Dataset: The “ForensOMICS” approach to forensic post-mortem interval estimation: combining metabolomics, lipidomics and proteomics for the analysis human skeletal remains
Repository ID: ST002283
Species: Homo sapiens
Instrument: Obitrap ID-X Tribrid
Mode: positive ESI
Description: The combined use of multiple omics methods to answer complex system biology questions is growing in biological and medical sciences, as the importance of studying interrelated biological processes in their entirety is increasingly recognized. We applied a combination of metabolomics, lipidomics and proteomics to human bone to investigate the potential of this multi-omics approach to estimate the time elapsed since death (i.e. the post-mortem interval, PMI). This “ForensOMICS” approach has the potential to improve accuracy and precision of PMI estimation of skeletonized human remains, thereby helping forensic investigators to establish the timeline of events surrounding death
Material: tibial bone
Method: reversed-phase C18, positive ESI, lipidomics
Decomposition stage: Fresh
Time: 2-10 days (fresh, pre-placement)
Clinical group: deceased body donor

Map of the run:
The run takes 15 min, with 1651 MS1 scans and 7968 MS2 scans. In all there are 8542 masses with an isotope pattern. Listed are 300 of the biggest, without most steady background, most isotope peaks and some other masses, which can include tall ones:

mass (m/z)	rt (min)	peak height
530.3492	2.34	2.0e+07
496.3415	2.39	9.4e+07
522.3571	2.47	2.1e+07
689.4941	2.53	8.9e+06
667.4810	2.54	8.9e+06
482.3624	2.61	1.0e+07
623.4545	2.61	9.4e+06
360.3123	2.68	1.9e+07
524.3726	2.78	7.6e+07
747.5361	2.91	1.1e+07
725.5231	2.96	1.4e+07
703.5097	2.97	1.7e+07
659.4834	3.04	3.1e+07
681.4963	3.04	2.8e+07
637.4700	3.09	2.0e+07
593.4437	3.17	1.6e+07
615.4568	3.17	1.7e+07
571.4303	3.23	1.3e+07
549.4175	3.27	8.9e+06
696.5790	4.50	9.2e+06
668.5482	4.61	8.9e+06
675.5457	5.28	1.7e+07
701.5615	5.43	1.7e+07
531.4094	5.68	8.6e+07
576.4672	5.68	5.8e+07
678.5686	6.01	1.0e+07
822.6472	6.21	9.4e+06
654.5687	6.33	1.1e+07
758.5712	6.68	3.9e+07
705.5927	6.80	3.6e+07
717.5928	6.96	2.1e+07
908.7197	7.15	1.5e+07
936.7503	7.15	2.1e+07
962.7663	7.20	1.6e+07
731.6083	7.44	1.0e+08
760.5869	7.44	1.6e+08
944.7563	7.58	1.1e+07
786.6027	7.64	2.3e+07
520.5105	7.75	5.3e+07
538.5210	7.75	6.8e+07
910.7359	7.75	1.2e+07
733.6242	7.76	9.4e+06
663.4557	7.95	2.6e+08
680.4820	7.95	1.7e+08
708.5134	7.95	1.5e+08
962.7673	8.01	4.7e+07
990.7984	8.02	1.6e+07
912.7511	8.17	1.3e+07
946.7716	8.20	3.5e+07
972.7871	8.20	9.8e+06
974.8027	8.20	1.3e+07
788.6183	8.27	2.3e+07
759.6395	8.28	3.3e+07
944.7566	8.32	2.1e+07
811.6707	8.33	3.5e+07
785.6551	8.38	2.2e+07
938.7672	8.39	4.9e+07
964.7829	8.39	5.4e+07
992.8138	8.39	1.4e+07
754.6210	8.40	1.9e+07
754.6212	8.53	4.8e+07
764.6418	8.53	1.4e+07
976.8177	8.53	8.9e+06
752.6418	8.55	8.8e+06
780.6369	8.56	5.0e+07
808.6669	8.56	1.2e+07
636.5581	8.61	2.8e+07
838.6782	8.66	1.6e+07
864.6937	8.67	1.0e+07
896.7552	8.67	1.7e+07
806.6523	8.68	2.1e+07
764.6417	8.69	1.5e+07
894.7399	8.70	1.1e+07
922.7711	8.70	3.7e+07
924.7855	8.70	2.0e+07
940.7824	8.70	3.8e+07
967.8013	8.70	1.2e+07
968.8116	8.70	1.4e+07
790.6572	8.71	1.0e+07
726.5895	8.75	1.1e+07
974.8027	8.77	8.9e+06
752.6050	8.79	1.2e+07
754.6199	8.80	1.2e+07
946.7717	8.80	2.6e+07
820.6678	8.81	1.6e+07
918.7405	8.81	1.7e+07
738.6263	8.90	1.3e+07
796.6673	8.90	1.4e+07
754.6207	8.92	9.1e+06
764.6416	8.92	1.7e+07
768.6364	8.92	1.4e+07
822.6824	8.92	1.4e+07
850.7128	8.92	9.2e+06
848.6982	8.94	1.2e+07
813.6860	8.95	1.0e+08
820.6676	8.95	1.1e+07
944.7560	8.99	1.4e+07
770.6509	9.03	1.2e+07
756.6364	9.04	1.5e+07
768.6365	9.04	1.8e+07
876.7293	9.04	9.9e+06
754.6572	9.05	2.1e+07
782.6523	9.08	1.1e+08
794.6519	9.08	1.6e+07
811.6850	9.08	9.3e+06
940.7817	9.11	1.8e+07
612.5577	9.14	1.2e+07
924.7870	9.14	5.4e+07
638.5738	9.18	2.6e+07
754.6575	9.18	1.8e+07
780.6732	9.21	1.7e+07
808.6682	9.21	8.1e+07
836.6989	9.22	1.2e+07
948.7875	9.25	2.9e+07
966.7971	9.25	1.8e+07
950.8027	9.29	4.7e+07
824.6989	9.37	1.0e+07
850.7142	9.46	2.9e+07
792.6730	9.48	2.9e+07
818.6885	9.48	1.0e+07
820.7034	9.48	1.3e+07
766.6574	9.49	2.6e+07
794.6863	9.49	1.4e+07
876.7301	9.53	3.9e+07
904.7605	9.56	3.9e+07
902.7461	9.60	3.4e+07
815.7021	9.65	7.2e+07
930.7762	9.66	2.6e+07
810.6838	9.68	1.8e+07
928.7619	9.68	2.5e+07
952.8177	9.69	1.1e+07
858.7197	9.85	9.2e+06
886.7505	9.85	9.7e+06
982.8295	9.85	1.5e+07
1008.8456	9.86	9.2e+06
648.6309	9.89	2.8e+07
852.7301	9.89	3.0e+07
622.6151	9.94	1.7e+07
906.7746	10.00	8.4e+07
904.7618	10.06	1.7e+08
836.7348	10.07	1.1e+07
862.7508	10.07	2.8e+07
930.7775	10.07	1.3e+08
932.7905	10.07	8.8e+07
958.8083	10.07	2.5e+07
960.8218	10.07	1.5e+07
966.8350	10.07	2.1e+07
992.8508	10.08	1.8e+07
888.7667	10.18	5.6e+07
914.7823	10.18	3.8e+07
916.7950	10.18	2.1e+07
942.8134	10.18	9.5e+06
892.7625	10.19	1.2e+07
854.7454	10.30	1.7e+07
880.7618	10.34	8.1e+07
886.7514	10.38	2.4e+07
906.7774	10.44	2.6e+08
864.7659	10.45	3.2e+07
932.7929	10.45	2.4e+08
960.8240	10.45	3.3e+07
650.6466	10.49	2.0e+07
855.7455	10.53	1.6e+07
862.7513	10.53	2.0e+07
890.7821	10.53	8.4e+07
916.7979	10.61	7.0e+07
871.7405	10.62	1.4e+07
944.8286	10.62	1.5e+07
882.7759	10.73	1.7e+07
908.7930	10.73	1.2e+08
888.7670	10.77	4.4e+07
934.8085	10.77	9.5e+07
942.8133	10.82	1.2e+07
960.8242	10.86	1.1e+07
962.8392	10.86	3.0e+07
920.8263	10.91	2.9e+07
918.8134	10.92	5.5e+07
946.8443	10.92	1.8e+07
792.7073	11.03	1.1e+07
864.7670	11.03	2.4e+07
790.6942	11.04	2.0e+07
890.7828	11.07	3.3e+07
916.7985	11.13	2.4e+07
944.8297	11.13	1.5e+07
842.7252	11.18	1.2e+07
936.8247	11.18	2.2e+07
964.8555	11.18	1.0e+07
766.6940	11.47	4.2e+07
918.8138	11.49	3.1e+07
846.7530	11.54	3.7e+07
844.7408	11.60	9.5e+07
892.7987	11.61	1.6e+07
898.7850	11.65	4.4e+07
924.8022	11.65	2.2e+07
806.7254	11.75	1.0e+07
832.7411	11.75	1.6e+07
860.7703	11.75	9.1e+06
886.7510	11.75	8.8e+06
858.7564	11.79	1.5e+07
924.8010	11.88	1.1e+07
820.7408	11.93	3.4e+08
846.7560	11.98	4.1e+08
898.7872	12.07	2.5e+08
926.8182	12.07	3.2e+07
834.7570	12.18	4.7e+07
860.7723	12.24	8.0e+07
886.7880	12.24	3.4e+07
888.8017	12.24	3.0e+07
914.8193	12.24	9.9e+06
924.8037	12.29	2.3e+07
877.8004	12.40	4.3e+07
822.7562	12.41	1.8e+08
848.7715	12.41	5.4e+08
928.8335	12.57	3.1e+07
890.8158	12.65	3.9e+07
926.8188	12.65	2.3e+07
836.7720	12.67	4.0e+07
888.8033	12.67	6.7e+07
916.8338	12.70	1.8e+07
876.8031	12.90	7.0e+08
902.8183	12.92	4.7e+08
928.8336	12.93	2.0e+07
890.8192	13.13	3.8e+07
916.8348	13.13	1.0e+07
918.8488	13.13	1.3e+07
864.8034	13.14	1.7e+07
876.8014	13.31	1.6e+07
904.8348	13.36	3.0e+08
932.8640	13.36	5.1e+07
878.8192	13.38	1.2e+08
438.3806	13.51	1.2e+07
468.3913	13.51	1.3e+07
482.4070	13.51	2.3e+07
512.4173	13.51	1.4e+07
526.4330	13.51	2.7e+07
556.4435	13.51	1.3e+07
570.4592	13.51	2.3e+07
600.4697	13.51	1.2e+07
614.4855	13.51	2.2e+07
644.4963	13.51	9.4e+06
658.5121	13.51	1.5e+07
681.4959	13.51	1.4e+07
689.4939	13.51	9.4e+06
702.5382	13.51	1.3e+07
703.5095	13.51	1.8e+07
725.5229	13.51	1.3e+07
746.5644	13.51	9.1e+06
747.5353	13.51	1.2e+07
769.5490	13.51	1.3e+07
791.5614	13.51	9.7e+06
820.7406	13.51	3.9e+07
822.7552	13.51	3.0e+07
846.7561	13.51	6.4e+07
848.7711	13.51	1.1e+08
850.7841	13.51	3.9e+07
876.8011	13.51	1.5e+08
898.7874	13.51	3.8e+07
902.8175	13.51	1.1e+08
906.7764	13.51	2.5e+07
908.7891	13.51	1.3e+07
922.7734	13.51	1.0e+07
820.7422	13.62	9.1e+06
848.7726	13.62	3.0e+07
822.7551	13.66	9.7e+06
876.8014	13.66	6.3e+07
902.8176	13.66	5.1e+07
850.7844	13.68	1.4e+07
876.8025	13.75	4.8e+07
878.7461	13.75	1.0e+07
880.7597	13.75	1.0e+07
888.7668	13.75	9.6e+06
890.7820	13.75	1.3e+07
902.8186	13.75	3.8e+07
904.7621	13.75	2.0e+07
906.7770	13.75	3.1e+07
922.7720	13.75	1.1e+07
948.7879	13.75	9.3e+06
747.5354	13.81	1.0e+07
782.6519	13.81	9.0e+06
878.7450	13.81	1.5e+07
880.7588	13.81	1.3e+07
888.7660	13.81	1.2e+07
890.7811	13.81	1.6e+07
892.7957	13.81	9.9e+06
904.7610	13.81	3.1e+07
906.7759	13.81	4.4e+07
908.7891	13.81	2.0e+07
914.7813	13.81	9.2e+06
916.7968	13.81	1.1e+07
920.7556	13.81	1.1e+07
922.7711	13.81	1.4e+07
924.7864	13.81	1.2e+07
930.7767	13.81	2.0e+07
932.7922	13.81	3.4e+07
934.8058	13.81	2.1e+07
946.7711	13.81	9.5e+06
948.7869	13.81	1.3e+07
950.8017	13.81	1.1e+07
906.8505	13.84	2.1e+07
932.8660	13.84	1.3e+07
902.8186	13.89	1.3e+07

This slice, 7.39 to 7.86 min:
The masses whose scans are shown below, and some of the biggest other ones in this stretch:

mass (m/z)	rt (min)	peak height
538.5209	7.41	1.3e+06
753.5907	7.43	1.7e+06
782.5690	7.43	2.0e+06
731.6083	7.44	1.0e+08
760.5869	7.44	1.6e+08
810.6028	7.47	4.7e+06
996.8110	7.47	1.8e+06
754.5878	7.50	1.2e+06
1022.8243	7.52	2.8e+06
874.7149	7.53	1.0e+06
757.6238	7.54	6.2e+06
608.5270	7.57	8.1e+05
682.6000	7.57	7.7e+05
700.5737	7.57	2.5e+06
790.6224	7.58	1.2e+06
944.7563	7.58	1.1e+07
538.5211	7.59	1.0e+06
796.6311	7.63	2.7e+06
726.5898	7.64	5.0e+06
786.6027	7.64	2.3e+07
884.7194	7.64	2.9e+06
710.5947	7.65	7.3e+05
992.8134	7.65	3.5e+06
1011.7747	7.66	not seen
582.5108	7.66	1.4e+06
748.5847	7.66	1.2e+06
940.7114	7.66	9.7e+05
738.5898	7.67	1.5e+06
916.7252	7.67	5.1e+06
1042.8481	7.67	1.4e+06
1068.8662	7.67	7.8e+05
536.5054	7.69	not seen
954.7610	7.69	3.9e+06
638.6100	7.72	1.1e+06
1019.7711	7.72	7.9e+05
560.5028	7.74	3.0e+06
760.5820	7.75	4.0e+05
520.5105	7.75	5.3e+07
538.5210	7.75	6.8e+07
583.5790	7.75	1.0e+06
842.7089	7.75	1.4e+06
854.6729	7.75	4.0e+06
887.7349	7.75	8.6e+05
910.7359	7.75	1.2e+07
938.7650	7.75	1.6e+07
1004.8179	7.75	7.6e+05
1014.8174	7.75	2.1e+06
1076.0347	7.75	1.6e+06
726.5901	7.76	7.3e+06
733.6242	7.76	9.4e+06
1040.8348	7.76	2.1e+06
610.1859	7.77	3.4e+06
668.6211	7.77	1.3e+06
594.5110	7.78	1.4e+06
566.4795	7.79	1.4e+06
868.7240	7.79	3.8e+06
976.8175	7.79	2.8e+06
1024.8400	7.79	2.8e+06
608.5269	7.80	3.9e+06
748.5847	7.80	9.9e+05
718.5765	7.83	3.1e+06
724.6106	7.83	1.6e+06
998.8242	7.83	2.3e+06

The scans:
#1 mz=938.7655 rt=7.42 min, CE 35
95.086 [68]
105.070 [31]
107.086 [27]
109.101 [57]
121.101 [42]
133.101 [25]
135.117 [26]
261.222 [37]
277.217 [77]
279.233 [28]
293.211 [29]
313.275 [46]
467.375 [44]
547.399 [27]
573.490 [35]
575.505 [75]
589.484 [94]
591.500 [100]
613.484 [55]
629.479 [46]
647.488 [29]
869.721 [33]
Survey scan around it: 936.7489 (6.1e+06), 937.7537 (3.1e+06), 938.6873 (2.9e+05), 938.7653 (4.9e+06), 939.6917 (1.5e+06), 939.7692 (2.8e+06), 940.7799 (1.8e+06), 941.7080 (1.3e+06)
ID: By mass alone: 133.101 C10H13+, 109.101 C8H13+, 107.086 C8H11+, 105.070 C8H9+, 95.086 C7H11+.

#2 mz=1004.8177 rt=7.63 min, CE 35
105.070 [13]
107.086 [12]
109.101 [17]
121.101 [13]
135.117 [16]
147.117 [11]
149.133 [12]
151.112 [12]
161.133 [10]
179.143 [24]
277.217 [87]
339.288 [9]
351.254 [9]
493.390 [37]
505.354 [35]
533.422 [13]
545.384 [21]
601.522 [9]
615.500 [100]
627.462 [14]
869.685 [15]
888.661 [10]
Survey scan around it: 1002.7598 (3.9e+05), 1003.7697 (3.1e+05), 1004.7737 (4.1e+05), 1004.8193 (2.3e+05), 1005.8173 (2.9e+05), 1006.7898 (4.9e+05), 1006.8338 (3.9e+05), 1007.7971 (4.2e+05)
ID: By mass alone: 161.133 C12H17+, 151.112 C10H15O+, 149.133 C11H17+, 147.117 C11H15+, 109.101 C8H13+, 107.086 C8H11+, 105.070 C8H9+. The spectrum may be mixed.

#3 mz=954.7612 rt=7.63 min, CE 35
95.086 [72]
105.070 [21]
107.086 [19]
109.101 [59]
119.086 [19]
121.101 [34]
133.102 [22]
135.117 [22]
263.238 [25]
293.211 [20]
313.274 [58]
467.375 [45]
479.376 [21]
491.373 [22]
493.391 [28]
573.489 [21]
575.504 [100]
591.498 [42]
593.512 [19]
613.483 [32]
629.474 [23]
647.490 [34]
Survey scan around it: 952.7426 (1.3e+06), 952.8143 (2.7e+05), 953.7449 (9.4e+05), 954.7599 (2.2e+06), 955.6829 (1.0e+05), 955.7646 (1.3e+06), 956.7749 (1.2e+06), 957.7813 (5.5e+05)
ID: Ion formula probably C62H100NO6+. This scan alone may not settle the call. Confidence 0.70.
Peaks: 95.086 = C7H11+; 105.070 = C8H9+; 107.086 = C8H11+; 109.101 = C8H13+; 119.086 = C9H11+; 133.102 = C10H13+; 263.238 = C18H31O+; 293.211 = C18H29O3+; 313.274 = C19H37O3+; 479.376 = C32H49NO2+•; 491.373 = C30H51O5+; 493.391 = C33H51NO2+•; 573.489 = C37H65O4+; 575.504 = C37H67O4+; 591.498 = C37H67O5+; 593.512 = C37H69O5+; 613.483 = C39H65O5+; 647.490 = C42H65NO4+•

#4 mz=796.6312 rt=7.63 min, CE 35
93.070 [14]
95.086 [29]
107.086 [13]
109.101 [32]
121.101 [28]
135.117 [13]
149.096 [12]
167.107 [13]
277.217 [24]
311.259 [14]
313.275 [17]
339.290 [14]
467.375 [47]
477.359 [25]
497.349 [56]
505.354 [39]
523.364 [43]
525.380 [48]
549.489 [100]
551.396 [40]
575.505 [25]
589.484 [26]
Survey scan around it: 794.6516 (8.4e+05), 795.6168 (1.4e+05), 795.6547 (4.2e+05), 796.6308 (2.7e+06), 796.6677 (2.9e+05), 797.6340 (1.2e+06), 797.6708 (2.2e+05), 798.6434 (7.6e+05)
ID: Ion formula probably C46H86NO9+. Confidence 0.55.
Peaks: 93.070 = C7H9+; 95.086 = C7H11+; 107.086 = C8H11+; 109.101 = C8H13+; 149.096 = C10H13O+; 167.107 = C10H15O2+; 277.217 = C18H29O2+; 311.259 = C19H35O3+; 313.275 = C19H37O3+; 339.290 = C21H39O3+; 467.375 = C28H51O5+; 477.359 = C29H49O5+; 497.349 = C28H49O7+; 523.364 = C30H51O7+; 525.380 = C30H53O7+; 549.489 = C35H65O4+; 551.396 = C32H55O7+; 575.505 = C37H67O4+; 589.484 = C37H65O5+

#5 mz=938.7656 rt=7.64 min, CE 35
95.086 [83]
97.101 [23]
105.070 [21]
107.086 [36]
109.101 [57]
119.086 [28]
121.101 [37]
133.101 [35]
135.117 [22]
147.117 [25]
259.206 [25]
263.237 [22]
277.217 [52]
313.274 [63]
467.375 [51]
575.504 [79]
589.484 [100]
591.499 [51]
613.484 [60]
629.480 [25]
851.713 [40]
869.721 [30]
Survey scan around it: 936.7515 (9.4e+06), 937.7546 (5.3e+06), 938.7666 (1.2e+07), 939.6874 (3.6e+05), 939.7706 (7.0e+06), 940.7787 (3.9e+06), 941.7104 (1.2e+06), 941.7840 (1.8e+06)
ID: By mass alone: 147.117 C11H15+, 133.101 C10H13+, 119.086 C9H11+, 109.101 C8H13+, 107.086 C8H11+, 105.070 C8H9+, 97.101 C7H13+, 95.086 C7H11+.

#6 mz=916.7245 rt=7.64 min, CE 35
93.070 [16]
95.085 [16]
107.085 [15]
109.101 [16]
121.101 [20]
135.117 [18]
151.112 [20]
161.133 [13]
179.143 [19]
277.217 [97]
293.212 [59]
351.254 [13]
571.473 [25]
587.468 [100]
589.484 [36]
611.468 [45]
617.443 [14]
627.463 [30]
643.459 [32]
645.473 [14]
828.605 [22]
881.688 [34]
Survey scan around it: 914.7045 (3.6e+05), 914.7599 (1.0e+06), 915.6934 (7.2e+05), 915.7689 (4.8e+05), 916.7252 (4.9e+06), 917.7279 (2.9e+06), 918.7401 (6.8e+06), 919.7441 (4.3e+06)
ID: Ion formula probably C55H98NO9+.
Peaks: 93.070 = C7H9+; 95.085 = C7H11+; 107.085 = C8H11+; 109.101 = C8H13+; 151.112 = C10H15O+; 161.133 = C12H17+; 179.143 = C12H19O+; 277.217 = C18H29O2+; 293.212 = C18H29O3+; 351.254 = C21H35O4+; 571.473 = C37H63O4+; 587.468 = C37H63O5+; 589.484 = C37H65O5+; 611.468 = C39H63O5+; 617.443 = C37H61O7+; 627.463 = C39H63O6+; 643.459 = C39H63O7+; 645.473 = C39H65O7+; 881.688 = C55H93O8+

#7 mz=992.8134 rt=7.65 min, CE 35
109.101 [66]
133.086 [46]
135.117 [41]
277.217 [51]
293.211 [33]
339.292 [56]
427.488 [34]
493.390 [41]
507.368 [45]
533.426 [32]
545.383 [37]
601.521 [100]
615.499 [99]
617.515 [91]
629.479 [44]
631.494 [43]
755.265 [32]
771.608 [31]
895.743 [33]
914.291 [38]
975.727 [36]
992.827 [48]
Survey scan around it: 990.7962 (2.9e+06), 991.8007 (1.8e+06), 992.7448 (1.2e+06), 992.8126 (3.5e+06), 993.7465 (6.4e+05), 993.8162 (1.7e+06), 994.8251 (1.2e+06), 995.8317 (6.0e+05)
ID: By mass alone: 133.086 C6H13O3+, 109.101 C8H13+. Commonly read as 133.086 (polyethylene glycol unit), though other structures fit.

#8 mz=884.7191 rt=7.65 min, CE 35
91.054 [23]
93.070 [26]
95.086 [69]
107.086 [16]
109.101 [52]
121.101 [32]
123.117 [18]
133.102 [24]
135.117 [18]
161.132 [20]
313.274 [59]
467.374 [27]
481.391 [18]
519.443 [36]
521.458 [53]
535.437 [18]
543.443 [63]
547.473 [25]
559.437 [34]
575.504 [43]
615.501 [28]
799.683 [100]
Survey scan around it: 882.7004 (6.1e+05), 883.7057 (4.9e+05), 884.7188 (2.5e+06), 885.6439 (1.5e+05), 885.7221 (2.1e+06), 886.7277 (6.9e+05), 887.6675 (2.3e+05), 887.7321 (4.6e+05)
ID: By mass alone: 161.132 C12H17+, 133.102 C10H13+, 123.117 C9H15+, 109.101 C8H13+, 107.086 C8H11+, 95.086 C7H11+, 93.070 C7H9+, 91.054 C7H7+. Commonly read as 91.054 (benzyl or tropylium), though other structures fit.

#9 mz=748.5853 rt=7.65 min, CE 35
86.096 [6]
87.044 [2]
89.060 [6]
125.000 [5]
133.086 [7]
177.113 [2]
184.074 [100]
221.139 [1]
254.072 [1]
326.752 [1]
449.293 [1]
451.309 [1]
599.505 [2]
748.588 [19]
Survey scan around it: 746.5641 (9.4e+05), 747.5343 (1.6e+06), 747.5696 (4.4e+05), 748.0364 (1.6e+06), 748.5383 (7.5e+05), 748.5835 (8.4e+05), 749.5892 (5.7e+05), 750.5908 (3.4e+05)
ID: Likely formula C41H82NO8P ([M+H]+, ion C41H83NO8P+). Confidence 0.96. Class: Glycerophospholipids.
Peaks: 86.096 = C5H12N+; 125.000 = C2H6O4P+; 184.074 = C5H15NO4P+; 748.588 = precursor

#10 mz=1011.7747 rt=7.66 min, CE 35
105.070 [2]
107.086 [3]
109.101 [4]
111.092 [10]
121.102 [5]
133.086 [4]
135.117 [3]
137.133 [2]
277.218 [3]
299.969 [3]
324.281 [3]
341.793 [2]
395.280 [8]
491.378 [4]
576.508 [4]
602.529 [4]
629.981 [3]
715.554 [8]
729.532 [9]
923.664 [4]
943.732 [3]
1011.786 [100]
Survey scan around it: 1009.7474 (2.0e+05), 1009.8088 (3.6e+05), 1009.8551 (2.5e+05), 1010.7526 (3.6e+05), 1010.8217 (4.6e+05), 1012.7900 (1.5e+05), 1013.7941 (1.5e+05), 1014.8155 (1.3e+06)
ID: By mass alone: 137.133 C10H17+, 133.086 C6H13O3+, 111.092 C6H11N2+, 109.101 C8H13+, 107.086 C8H11+, 105.070 C8H9+. Commonly read as 133.086 (polyethylene glycol unit), though other structures fit.

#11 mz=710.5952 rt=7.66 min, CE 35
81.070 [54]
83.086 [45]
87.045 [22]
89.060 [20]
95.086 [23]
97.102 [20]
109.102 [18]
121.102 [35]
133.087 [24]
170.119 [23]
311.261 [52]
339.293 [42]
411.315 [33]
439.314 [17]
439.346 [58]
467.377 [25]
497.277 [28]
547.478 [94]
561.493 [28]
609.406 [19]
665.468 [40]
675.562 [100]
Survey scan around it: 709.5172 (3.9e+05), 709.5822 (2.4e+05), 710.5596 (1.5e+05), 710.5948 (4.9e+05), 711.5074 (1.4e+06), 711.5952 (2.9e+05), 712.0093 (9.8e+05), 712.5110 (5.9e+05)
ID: Ion formula probably C42H80NO7+.

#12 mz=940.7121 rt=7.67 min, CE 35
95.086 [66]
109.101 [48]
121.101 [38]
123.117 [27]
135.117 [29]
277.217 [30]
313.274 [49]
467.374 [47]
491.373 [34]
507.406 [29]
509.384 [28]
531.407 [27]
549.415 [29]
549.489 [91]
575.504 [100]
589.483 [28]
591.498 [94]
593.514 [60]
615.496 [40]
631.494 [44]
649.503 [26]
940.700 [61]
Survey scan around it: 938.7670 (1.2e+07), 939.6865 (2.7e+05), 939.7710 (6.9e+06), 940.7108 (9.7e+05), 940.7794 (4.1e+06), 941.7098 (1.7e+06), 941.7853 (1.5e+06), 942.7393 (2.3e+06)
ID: By mass alone: 123.117 C9H15+, 109.101 C8H13+, 95.086 C7H11+. The spectrum may be mixed.

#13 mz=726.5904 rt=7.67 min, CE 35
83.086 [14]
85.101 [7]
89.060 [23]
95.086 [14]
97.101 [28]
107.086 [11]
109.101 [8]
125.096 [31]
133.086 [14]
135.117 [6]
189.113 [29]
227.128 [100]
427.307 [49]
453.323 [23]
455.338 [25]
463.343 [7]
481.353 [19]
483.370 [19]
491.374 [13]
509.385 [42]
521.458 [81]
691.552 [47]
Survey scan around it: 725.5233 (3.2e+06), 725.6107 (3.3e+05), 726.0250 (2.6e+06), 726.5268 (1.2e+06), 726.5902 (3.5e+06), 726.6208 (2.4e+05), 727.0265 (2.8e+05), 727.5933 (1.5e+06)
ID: Ion formula probably C42H80NO8+. The spectrum may be mixed.
Peaks: 83.086 = C6H11+; 85.101 = C6H13+; 95.086 = C7H11+; 97.101 = C7H13+; 107.086 = C8H11+; 109.101 = C8H13+; 125.096 = C8H13O+; 189.113 = C9H17O4+; 227.128 = C12H19O4+; 427.307 = C24H43O6+; 453.323 = C26H45O6+; 455.338 = C26H47O6+; 481.353 = C28H49O6+; 483.370 = C28H51O6+; 509.385 = C30H53O6+; 521.458 = C33H61O4+; 691.552 = C42H75O7+

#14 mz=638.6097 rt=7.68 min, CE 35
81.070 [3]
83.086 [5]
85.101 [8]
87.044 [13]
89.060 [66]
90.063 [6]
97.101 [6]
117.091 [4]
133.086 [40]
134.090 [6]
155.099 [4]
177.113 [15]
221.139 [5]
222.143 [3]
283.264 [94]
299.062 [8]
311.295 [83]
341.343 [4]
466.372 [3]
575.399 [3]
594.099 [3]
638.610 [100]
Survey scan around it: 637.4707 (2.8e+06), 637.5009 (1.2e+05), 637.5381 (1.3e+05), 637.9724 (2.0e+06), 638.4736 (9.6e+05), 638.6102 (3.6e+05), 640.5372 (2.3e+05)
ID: The ion is C40H80NO4+. This scan alone may not settle the call. Confidence 0.93. The spectrum may be mixed.
Peaks: 83.086 = C6H11+; 85.101 = C6H13+; 87.044 = C4H7O2+; 97.101 = C7H13+; 117.091 = C6H13O2+; 283.264 = C18H35O2+; 311.295 = C20H39O2+; 341.343 = C22H45O2+; 638.610 = precursor

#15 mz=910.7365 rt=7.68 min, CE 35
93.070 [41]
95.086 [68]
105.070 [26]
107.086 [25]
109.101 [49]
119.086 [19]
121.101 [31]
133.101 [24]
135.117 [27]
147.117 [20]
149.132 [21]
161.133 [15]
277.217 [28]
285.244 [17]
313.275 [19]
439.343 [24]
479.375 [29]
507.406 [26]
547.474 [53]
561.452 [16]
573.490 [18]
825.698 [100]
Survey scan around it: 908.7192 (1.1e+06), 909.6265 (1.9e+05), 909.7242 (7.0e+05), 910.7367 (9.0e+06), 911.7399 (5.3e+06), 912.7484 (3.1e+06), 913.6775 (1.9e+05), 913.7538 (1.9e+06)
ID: By mass alone: 161.133 C12H17+, 149.132 C11H17+, 147.117 C11H15+, 133.101 C10H13+, 119.086 C9H11+, 109.101 C8H13+, 107.086 C8H11+, 105.070 C8H9+, 95.086 C7H11+, 93.070 C7H9+.

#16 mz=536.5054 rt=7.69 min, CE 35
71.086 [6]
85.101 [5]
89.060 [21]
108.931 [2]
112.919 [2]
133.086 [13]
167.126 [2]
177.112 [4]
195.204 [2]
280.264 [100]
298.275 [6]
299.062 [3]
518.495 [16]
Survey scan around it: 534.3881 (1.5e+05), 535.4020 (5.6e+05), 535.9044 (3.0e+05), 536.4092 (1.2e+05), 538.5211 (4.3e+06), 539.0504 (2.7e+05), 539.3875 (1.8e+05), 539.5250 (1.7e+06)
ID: Ion formula probably C34H66NO3+. This spectrum alone may not be enough to confirm it. Confidence 0.68.
Peaks: 71.086 = C5H11+; 85.101 = C6H13+; 280.264 = C18H34NO+; 298.275 = C18H36NO2+; 518.495 = C34H64NO2+

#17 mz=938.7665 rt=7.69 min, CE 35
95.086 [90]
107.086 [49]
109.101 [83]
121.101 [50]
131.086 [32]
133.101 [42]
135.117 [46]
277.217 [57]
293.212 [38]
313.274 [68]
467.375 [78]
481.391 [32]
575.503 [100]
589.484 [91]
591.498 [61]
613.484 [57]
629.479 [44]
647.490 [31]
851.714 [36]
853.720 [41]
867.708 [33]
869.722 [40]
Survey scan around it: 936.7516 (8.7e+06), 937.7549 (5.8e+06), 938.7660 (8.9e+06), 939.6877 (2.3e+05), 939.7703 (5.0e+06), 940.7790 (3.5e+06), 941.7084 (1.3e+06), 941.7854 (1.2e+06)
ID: By mass alone: 133.101 C10H13+, 131.086 C10H11+, 109.101 C8H13+, 107.086 C8H11+, 95.086 C7H11+.

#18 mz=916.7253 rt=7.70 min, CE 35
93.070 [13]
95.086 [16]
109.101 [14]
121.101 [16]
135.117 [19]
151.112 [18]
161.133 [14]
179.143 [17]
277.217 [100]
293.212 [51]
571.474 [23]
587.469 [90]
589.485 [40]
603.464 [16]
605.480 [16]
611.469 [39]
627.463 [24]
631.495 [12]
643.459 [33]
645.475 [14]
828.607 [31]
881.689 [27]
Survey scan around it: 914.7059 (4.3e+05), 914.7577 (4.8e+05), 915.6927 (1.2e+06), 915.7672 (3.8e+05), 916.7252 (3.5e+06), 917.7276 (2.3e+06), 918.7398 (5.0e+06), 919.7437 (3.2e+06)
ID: Ion formula probably C55H98NO9+.
Peaks: 93.070 = C7H9+; 95.086 = C7H11+; 109.101 = C8H13+; 151.112 = C10H15O+; 161.133 = C12H17+; 179.143 = C12H19O+; 277.217 = C18H29O2+; 293.212 = C18H29O3+; 571.474 = C37H63O4+; 587.469 = C37H63O5+; 589.485 = C37H65O5+; 603.464 = C37H63O6+; 605.480 = C37H65O6+; 611.469 = C39H63O5+; 627.463 = C39H63O6+; 631.495 = C39H67O6+; 643.459 = C39H63O7+; 645.475 = C39H65O7+; 881.689 = C55H93O8+

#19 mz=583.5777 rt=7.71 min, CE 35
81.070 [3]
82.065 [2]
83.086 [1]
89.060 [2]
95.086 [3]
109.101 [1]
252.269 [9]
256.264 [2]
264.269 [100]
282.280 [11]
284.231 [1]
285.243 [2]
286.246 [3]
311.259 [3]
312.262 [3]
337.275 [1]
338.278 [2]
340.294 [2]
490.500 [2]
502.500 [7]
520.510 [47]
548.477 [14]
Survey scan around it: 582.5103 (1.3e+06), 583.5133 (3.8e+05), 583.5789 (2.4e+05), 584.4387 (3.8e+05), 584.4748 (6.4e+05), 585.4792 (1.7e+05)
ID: Tentatively the lipid Cer 36:1;O2 (C36H71NO3, [M+NH4]+). Confidence 0.61. The spectrum may be mixed.
Peaks: 252.269 = C17H34N+; 264.269 = C18H34N+; 282.280 = C18H36NO+; 502.500 = C34H64NO+; 520.510 = C34H66NO2+

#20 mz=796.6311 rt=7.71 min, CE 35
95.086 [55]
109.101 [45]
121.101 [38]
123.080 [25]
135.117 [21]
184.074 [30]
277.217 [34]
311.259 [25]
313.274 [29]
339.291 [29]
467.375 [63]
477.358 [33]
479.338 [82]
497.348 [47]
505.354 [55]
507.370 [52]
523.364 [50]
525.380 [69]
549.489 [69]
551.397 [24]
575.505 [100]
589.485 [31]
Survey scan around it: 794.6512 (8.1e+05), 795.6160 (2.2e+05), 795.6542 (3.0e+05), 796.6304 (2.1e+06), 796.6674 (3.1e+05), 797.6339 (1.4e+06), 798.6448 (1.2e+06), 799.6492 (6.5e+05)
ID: Ion formula probably C46H86NO9+. Confidence 0.55.
Peaks: 95.086 = C7H11+; 109.101 = C8H13+; 123.080 = C8H11O+; 277.217 = C18H29O2+; 311.259 = C19H35O3+; 313.274 = C19H37O3+; 339.291 = C21H39O3+; 467.375 = C28H51O5+; 477.358 = C29H49O5+; 479.338 = C28H47O6+; 497.348 = C28H49O7+; 507.370 = C30H51O6+; 523.364 = C30H51O7+; 525.380 = C30H53O7+; 549.489 = C35H65O4+; 551.397 = C32H55O7+; 575.505 = C37H67O4+; 589.485 = C37H65O5+

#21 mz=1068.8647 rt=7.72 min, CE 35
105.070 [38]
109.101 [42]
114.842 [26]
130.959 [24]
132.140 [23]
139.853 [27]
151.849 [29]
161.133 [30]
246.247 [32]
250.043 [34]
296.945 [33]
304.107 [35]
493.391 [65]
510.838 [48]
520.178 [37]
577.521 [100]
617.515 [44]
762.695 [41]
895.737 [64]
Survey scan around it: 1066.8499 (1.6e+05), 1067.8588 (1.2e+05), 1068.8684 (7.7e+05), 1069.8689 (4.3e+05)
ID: By mass alone: 161.133 C12H17+, 109.101 C8H13+, 105.070 C8H9+.

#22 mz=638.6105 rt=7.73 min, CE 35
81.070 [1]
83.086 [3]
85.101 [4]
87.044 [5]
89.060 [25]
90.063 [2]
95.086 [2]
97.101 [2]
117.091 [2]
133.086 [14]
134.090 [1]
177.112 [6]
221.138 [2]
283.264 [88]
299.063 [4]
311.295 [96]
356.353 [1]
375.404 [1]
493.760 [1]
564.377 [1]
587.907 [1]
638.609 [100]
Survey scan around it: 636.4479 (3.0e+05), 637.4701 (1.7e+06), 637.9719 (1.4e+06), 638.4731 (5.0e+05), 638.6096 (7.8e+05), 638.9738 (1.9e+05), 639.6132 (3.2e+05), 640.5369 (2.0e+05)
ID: The ion is C40H80NO4+. Confidence 0.95.
Peaks: 85.101 = C6H13+; 87.044 = C4H7O2+; 283.264 = C18H35O2+; 311.295 = C20H39O2+; 638.609 = precursor

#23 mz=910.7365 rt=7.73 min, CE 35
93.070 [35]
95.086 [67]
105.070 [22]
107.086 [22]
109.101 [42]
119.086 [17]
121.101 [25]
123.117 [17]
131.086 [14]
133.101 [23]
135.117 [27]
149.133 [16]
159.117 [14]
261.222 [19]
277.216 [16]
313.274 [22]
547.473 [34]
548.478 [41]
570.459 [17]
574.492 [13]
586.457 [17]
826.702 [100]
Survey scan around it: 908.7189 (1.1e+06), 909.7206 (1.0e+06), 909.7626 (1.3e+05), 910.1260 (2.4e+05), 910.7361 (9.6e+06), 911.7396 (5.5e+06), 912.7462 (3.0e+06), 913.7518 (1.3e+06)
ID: By mass alone: 159.117 C12H15+, 149.133 C11H17+, 133.101 C10H13+, 131.086 C10H11+, 123.117 C9H15+, 119.086 C9H11+, 109.101 C8H13+, 107.086 C8H11+, 105.070 C8H9+, 95.086 C7H11+, 93.070 C7H9+.

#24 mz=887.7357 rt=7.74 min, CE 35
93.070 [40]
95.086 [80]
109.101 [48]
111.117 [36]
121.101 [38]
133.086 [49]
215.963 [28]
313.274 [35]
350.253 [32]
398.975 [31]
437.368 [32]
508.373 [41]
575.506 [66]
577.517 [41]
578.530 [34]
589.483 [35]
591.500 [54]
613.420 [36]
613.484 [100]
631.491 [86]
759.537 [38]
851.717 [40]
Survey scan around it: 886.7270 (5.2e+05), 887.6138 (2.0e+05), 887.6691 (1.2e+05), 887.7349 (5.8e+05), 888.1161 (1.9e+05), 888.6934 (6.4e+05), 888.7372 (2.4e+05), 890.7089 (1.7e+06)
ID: By mass alone: 133.086 C6H13O3+, 111.117 C8H15+, 109.101 C8H13+, 95.086 C7H11+, 93.070 C7H9+. Commonly read as 133.086 (polyethylene glycol unit), though other structures fit.

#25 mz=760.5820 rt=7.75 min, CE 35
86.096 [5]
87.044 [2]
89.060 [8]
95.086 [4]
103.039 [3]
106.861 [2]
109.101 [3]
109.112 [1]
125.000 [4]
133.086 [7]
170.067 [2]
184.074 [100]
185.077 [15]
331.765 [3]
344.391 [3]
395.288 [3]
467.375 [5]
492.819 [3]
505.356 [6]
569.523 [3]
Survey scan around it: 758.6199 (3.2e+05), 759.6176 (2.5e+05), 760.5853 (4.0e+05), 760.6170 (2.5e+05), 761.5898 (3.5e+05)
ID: By mass alone: 133.086 C6H13O3+, 89.060 C4H9O2+, 86.096 C5H12N+.

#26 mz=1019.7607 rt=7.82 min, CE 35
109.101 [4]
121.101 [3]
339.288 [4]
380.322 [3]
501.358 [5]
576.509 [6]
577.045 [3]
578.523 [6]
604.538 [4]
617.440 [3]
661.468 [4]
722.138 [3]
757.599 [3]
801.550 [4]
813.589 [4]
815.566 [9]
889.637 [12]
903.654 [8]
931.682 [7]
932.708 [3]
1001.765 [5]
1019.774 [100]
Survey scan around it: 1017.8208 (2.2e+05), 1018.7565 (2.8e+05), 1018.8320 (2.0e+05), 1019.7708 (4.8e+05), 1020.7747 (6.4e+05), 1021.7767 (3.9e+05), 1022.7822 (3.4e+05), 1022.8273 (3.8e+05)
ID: By mass alone: 109.101 C8H13+.

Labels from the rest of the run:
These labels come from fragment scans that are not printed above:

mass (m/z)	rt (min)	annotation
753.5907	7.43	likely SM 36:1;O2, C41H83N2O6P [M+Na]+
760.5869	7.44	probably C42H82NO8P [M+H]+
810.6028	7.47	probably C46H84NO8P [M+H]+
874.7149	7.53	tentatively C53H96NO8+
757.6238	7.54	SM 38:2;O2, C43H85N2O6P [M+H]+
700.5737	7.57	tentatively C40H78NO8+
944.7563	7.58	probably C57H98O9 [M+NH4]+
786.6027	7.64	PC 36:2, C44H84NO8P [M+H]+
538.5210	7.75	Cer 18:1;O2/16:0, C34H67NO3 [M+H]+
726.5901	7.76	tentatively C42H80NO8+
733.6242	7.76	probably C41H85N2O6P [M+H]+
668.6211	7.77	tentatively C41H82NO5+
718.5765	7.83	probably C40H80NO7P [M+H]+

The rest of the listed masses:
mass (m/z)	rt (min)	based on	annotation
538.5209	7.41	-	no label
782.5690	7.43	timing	probably [M+Na]+ of the molecule that gives 760.5869 (C42H82NO8P)
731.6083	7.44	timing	probably [M+H]+ of the molecule that gives 753.5907 (likely SM 36:1;O2)
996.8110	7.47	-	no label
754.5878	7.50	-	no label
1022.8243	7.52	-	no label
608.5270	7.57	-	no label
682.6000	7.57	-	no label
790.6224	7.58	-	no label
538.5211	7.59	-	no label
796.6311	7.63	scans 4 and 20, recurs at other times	tentatively C46H86NO9+ (perhaps background, or a peak's tail)
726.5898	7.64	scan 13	tentatively C42H80NO8+ (the spectrum may be mixed)
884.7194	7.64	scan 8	no label
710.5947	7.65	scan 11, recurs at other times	tentatively C42H80NO7+ (perhaps background, or a peak's tail)
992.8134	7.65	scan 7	no label
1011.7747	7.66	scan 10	no label
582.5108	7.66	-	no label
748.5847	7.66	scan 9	probably C41H82NO8P [M+H]+
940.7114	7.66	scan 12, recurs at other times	no label (perhaps background, or a peak's tail)
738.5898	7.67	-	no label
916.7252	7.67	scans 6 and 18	tentatively C55H98NO9+
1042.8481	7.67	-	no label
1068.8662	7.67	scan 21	no label
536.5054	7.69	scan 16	tentatively C34H66NO3+ (not in the survey scan, so doubtful)
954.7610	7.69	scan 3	tentatively C62H100NO6+
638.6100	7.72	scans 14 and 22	probably C40H80NO4+ (the spectrum may be mixed)
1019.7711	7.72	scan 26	no label
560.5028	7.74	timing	probably [M+Na]+ of the molecule that gives 538.5210 (Cer 18:1;O2/16:0)
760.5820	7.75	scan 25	no label
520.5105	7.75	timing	probably [M+H-H2O]+ of the molecule that gives 538.5210 (Cer 18:1;O2/16:0)
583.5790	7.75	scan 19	tentatively Cer 36:1;O2, C36H71NO3 [M+NH4]+ (the spectrum may be mixed)
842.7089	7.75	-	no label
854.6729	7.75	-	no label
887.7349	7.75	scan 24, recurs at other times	no label (perhaps background, or a peak's tail)
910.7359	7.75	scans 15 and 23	no label
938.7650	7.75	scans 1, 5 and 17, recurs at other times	no label (perhaps background, or a peak's tail)
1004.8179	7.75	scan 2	no label
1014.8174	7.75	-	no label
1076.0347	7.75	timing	probably [2M+H]+ of the molecule that gives 538.5210 (Cer 18:1;O2/16:0)
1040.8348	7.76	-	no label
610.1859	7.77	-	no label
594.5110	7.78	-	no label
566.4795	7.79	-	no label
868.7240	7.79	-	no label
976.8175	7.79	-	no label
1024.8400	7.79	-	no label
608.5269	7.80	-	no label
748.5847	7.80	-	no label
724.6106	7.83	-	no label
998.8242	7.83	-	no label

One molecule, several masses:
- At 7.43 min, 2 masses probably come from one molecule, likely SM 36:1;O2 (C41H83N2O6P): 753.5907 [M+Na]+ and 731.6083 [M+H]+.
- At 7.44 min, 2 masses probably come from one molecule, C42H82NO8P: 760.5869 [M+H]+ and 782.5690 [M+Na]+.
- At 7.75 min, 4 masses probably come from one molecule, Cer 18:1;O2/16:0 (C34H67NO3): 538.5210 [M+H]+, 560.5028 [M+Na]+, 520.5105 [M+H-H2O]+ and 1076.0347 [2M+H]+.